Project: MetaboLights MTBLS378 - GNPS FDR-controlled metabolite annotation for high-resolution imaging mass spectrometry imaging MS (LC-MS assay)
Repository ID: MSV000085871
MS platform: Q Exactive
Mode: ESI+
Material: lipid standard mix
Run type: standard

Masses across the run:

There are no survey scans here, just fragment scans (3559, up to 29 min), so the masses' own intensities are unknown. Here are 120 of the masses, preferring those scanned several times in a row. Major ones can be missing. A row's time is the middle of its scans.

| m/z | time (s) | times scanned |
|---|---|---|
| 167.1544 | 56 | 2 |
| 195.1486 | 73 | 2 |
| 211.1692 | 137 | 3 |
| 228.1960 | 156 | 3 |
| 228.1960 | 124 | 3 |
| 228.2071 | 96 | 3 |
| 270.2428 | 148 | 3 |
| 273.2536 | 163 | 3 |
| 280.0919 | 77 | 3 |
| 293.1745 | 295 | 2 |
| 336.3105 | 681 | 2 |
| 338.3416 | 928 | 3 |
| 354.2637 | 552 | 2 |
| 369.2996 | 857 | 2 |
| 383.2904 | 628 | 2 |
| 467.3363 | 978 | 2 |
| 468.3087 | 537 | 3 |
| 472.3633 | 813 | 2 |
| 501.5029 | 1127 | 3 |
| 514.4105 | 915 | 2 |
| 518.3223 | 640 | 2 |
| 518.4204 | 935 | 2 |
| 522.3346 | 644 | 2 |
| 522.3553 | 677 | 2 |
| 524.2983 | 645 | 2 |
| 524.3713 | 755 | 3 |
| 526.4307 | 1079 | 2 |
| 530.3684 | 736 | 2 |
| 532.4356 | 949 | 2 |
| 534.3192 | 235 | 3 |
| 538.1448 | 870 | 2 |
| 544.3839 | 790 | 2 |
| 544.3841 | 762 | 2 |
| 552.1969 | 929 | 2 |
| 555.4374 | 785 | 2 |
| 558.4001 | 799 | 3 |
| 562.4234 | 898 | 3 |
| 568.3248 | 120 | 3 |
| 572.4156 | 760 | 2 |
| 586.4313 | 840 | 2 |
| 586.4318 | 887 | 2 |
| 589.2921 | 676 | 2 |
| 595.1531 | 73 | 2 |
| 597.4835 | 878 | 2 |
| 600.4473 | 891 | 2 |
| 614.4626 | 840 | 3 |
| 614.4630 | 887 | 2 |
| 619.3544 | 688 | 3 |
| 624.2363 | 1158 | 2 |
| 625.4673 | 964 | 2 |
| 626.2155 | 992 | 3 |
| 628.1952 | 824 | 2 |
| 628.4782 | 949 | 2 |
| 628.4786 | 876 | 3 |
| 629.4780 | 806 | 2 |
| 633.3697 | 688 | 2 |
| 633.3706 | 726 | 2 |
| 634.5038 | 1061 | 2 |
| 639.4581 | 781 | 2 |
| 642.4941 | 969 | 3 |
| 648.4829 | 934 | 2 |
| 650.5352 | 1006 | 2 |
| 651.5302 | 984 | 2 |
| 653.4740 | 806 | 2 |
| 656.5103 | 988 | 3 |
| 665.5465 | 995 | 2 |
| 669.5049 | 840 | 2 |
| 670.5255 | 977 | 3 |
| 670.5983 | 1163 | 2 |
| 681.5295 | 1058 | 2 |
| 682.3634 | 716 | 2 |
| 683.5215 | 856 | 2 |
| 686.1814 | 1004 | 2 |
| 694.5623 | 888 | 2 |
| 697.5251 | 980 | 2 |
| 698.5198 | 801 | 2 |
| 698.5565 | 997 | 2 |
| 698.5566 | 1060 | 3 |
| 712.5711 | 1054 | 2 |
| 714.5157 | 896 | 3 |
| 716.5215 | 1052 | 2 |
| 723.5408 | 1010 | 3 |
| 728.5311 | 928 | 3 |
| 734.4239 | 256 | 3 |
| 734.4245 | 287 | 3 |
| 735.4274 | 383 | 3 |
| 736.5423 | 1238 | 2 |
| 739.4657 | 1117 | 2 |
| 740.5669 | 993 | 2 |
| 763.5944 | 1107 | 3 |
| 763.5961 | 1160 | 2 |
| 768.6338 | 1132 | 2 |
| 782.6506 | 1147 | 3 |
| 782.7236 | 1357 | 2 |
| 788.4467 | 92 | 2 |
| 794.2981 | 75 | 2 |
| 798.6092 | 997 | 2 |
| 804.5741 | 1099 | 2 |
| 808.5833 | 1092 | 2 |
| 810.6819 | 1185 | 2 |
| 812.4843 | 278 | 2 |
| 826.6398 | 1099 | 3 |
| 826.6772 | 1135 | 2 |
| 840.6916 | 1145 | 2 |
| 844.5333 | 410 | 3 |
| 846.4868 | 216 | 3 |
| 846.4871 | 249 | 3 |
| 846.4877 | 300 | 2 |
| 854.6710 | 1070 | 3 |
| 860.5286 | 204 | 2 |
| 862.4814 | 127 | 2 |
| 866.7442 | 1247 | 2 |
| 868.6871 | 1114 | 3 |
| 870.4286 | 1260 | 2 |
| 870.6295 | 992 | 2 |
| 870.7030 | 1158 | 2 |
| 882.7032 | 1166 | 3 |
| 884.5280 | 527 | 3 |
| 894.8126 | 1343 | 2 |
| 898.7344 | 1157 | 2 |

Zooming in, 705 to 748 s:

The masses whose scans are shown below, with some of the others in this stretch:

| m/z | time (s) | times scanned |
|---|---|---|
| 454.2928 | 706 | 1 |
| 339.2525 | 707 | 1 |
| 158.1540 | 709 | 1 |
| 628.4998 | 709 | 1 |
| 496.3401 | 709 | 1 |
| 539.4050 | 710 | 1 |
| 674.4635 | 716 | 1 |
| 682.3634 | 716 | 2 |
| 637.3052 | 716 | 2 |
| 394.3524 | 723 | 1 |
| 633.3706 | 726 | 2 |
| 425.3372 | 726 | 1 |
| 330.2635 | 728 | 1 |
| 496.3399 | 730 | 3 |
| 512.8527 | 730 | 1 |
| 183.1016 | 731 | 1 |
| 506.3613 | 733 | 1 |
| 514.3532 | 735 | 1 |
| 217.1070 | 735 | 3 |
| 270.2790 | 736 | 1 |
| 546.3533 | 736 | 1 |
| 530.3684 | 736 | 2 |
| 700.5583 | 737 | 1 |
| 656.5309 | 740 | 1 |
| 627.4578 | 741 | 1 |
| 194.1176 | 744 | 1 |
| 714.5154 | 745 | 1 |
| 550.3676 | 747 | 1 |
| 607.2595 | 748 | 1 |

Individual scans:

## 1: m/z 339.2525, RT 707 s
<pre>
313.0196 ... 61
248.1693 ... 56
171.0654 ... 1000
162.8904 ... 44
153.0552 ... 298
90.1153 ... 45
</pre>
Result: Tentative composition C20H35O4+. Confidence 0.86.
Peak assignments:
  153.0552 = C8H9O3+
  171.0654 = C8H11O4+

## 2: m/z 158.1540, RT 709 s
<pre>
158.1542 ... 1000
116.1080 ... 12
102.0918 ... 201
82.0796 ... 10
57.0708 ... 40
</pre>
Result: Ion C9H20NO+, likely [M+H]+ of C9H19NO; structure open. Confidence 0.98.
Peak assignments:
  57.0708 = C4H9+
  102.0918 = C5H12NO+
  116.1080 = C6H14NO+
  158.1542 = C9H20NO+ (precursor)

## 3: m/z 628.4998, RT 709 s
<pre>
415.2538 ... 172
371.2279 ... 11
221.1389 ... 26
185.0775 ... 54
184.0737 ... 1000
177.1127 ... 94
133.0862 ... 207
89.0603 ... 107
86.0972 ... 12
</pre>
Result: Fragments with one fitting formula: 133.0862 C6H13O3+, 89.0603 C4H9O2+. Possible markers: 133.0862 (polyethylene glycol unit).

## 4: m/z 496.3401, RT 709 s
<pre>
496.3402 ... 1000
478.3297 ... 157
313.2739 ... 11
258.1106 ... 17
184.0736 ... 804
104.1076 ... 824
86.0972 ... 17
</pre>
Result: lysophosphatidylcholine; LPC 16:0; C24H50NO7P; [M+H]+.
Peak assignments:
  104.1076 = C5H14NO+
  478.3297 = C24H49NO6P+
  496.3402 = C24H51NO7P+ (precursor)

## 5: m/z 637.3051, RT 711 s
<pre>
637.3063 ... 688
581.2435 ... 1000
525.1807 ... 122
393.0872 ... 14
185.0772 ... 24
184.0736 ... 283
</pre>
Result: Tentative composition C33H51O8P2+. Another ion of the same compound would help confirm this. Confidence 0.68.
Peak assignments:
  525.1807 = C25H35O8P2+
  581.2435 = C29H43O8P2+
  637.3063 = C33H51O8P2+ (precursor)

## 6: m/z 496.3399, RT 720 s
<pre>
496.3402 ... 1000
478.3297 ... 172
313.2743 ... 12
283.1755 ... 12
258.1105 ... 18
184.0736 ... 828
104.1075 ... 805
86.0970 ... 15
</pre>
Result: lysophosphatidylcholine; LPC 16:0; C24H50NO7P; [M+H]+.
Peak assignments:
  104.1075 = C5H14NO+
  478.3297 = C24H49NO6P+
  496.3402 = C24H51NO7P+ (precursor)

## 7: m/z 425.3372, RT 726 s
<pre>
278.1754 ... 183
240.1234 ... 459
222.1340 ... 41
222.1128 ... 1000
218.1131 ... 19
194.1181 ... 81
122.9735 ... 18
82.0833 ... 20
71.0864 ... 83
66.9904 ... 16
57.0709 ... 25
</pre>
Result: Tentative formulas, best first: C24H45N2O4+ 0.55. If right, neutral C24H44N2O4, [M+H]+. Under C24H45N2O4+: fragment formulas: 240.1234 C12H18NO4+, 222.1128 C12H16NO3+, 194.1181 C11H16NO2+, 71.0864 C5H11+.

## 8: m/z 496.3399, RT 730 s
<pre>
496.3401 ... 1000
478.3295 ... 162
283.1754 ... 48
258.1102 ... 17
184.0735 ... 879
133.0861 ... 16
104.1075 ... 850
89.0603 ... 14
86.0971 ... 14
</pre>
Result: Fragments are those of a lysophosphatidylcholine. Mass fits LPC 16:0, C24H50NO7P, as [M+H]+.
Peak assignments:
  104.1075 = C5H14NO+
  478.3295 = C24H49NO6P+
  496.3401 = C24H51NO7P+ (precursor)

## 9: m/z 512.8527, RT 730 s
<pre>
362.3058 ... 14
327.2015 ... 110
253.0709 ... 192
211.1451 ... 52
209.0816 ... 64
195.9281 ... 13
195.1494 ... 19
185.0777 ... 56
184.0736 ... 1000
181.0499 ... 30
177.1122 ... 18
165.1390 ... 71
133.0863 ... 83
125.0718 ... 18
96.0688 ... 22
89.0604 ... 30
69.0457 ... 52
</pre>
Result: Fragments with one fitting formula: 165.1390 C10H17N2+, 133.0863 C6H13O3+.

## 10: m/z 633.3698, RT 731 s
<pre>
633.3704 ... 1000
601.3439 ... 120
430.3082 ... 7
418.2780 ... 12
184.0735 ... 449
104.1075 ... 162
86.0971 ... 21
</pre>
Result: Losses from the precursor: CH4O to 601.3439. Fragments with one fitting formula: 104.1075 C5H14NO+. Possible markers: 104.1075 (choline). Tentative formulas, best first: C41H49N2O4+ 0.11.

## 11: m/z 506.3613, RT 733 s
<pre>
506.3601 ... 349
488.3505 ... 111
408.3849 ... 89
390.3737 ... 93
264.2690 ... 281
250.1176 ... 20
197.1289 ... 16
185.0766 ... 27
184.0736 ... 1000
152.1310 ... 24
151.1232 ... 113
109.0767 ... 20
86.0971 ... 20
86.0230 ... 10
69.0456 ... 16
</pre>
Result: Probably CerP 26:1;O2, C26H52NO6P, as [M+H]+. This scan alone may not settle the call. Confidence 0.73.
Peak assignments:
  264.2690 = C18H34N+
  408.3849 = C26H50NO2+
  488.3505 = C26H51NO5P+
  506.3601 = C26H53NO6P+ (precursor)

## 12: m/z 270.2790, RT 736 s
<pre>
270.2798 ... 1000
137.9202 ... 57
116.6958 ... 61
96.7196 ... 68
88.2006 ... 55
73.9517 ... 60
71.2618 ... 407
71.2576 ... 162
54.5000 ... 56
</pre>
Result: Composition C17H36NO+; not identified further. This scan alone may not settle the call.

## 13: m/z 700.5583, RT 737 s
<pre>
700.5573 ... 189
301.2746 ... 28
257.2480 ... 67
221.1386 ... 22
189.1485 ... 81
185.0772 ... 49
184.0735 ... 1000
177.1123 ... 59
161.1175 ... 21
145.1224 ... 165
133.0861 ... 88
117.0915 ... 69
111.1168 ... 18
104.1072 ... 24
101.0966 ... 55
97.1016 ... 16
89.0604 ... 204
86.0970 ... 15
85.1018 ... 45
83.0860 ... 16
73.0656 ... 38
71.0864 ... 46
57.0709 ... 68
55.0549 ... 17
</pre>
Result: Fragments with one fitting formula: 145.1224 C8H17O2+, 133.0861 C6H13O3+, 117.0915 C6H13O2+, 101.0966 C6H13O+, 89.0604 C4H9O2+. Possible markers: 89.0604 (polyethylene glycol unit).

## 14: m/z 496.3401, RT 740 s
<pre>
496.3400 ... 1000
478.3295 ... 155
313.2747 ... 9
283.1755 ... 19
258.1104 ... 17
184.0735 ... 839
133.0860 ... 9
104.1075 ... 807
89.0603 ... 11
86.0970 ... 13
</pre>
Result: Lipid: LPC 16:0 (C24H50NO7P, [M+H]+).
Peak assignments:
  104.1075 = C5H14NO+
  478.3295 = C24H49NO6P+
  496.3400 = C24H51NO7P+ (precursor)

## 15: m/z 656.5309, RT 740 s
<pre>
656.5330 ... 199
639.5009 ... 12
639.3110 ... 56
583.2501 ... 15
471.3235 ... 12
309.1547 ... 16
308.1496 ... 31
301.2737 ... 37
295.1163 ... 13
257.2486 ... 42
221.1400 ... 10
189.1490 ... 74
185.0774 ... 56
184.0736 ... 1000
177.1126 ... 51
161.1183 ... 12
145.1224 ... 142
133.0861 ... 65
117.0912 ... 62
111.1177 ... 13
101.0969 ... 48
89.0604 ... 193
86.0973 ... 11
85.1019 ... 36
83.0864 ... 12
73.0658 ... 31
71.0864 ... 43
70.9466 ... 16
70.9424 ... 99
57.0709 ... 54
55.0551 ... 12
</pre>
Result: Fragments with one fitting formula: 145.1224 C8H17O2+, 133.0861 C6H13O3+, 117.0912 C6H13O2+, 89.0604 C4H9O2+. Possible markers: 89.0604 (polyethylene glycol unit).

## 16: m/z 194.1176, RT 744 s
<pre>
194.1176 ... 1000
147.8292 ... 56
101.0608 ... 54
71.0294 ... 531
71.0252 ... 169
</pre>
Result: Tentative composition C11H16NO2+.

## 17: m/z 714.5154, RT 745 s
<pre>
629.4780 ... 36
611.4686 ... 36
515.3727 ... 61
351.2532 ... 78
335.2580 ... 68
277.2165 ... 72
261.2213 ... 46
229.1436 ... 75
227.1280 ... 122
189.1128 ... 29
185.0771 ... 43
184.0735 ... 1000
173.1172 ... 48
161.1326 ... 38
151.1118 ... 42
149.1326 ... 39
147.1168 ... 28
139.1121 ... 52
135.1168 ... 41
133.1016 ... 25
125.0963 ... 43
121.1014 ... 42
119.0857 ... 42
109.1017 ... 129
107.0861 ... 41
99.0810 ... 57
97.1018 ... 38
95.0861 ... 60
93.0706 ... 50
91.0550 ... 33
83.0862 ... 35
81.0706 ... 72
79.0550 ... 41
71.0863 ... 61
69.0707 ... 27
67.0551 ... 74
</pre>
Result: Fragments with one fitting formula: 139.1121 C9H15O+, 109.1017 C8H13+, 99.0810 C6H11O+, 95.0861 C7H11+, 81.0706 C6H9+, 71.0863 C5H11+.

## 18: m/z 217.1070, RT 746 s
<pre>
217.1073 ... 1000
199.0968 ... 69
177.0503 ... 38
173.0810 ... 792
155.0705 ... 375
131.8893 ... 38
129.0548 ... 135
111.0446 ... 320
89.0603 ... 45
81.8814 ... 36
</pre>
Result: [M+H]+ of C10H16O5; best candidate, uncertain: Lactone G (AA-DEG), O=C1CCCCC(=O)OCCOCCO1. This scan alone may not settle the call. Confidence 0.58.
Ranked candidates for C10H16O5 [M+H]+:
  Lactone G (AA-DEG), O=C1CCCCC(=O)OCCOCCO1: 0.58
  none of these: 0.42
Peak assignments:
  89.0603 = C4H9O2+
  111.0446 = C6H7O2+
  129.0548 = C6H9O3+
  155.0705 = C8H11O3+
  173.0810 = C8H13O4+
  199.0968 = C10H15O4+
  217.1073 = C10H17O5+ (precursor)

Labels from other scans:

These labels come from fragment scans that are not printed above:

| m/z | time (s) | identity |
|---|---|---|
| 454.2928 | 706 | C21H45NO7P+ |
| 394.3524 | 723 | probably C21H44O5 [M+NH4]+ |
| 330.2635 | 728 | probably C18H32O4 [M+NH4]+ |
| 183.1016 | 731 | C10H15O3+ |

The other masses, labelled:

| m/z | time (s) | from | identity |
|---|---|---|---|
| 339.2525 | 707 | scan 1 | tentatively C20H35O4+ |
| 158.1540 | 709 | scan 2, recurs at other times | probably C9H19NO [M+H]+ (perhaps background, or a peak's tail) |
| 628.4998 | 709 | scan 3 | unassigned |
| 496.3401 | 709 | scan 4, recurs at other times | LPC 16:0, C24H50NO7P [M+H]+ (perhaps background, or a peak's tail) |
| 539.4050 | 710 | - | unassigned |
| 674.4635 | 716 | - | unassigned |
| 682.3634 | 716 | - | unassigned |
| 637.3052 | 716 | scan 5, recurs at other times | tentatively C33H51O8P2+ (perhaps background, or a peak's tail) |
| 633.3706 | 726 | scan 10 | unassigned |
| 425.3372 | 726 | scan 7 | unassigned |
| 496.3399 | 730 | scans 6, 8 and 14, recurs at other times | LPC 16:0, C24H50NO7P [M+H]+ (perhaps background, or a peak's tail) |
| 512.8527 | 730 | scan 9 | unassigned |
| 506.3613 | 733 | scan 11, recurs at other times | likely CerP 26:1;O2, C26H52NO6P [M+H]+, often an added standard (perhaps background, or a peak's tail) |
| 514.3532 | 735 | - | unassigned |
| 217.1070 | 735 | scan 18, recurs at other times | tentatively Lactone G (AA-DEG), C10H16O5 [M+H]+, usually a lab contaminant (perhaps background, or a peak's tail) |
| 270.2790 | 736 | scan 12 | probably C17H36NO+ |
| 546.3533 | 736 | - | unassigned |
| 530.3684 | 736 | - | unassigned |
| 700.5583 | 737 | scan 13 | unassigned |
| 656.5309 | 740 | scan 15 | unassigned |
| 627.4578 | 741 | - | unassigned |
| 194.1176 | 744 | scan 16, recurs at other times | tentatively C11H16NO2+ (perhaps background, or a peak's tail) |
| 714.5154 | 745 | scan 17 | unassigned |
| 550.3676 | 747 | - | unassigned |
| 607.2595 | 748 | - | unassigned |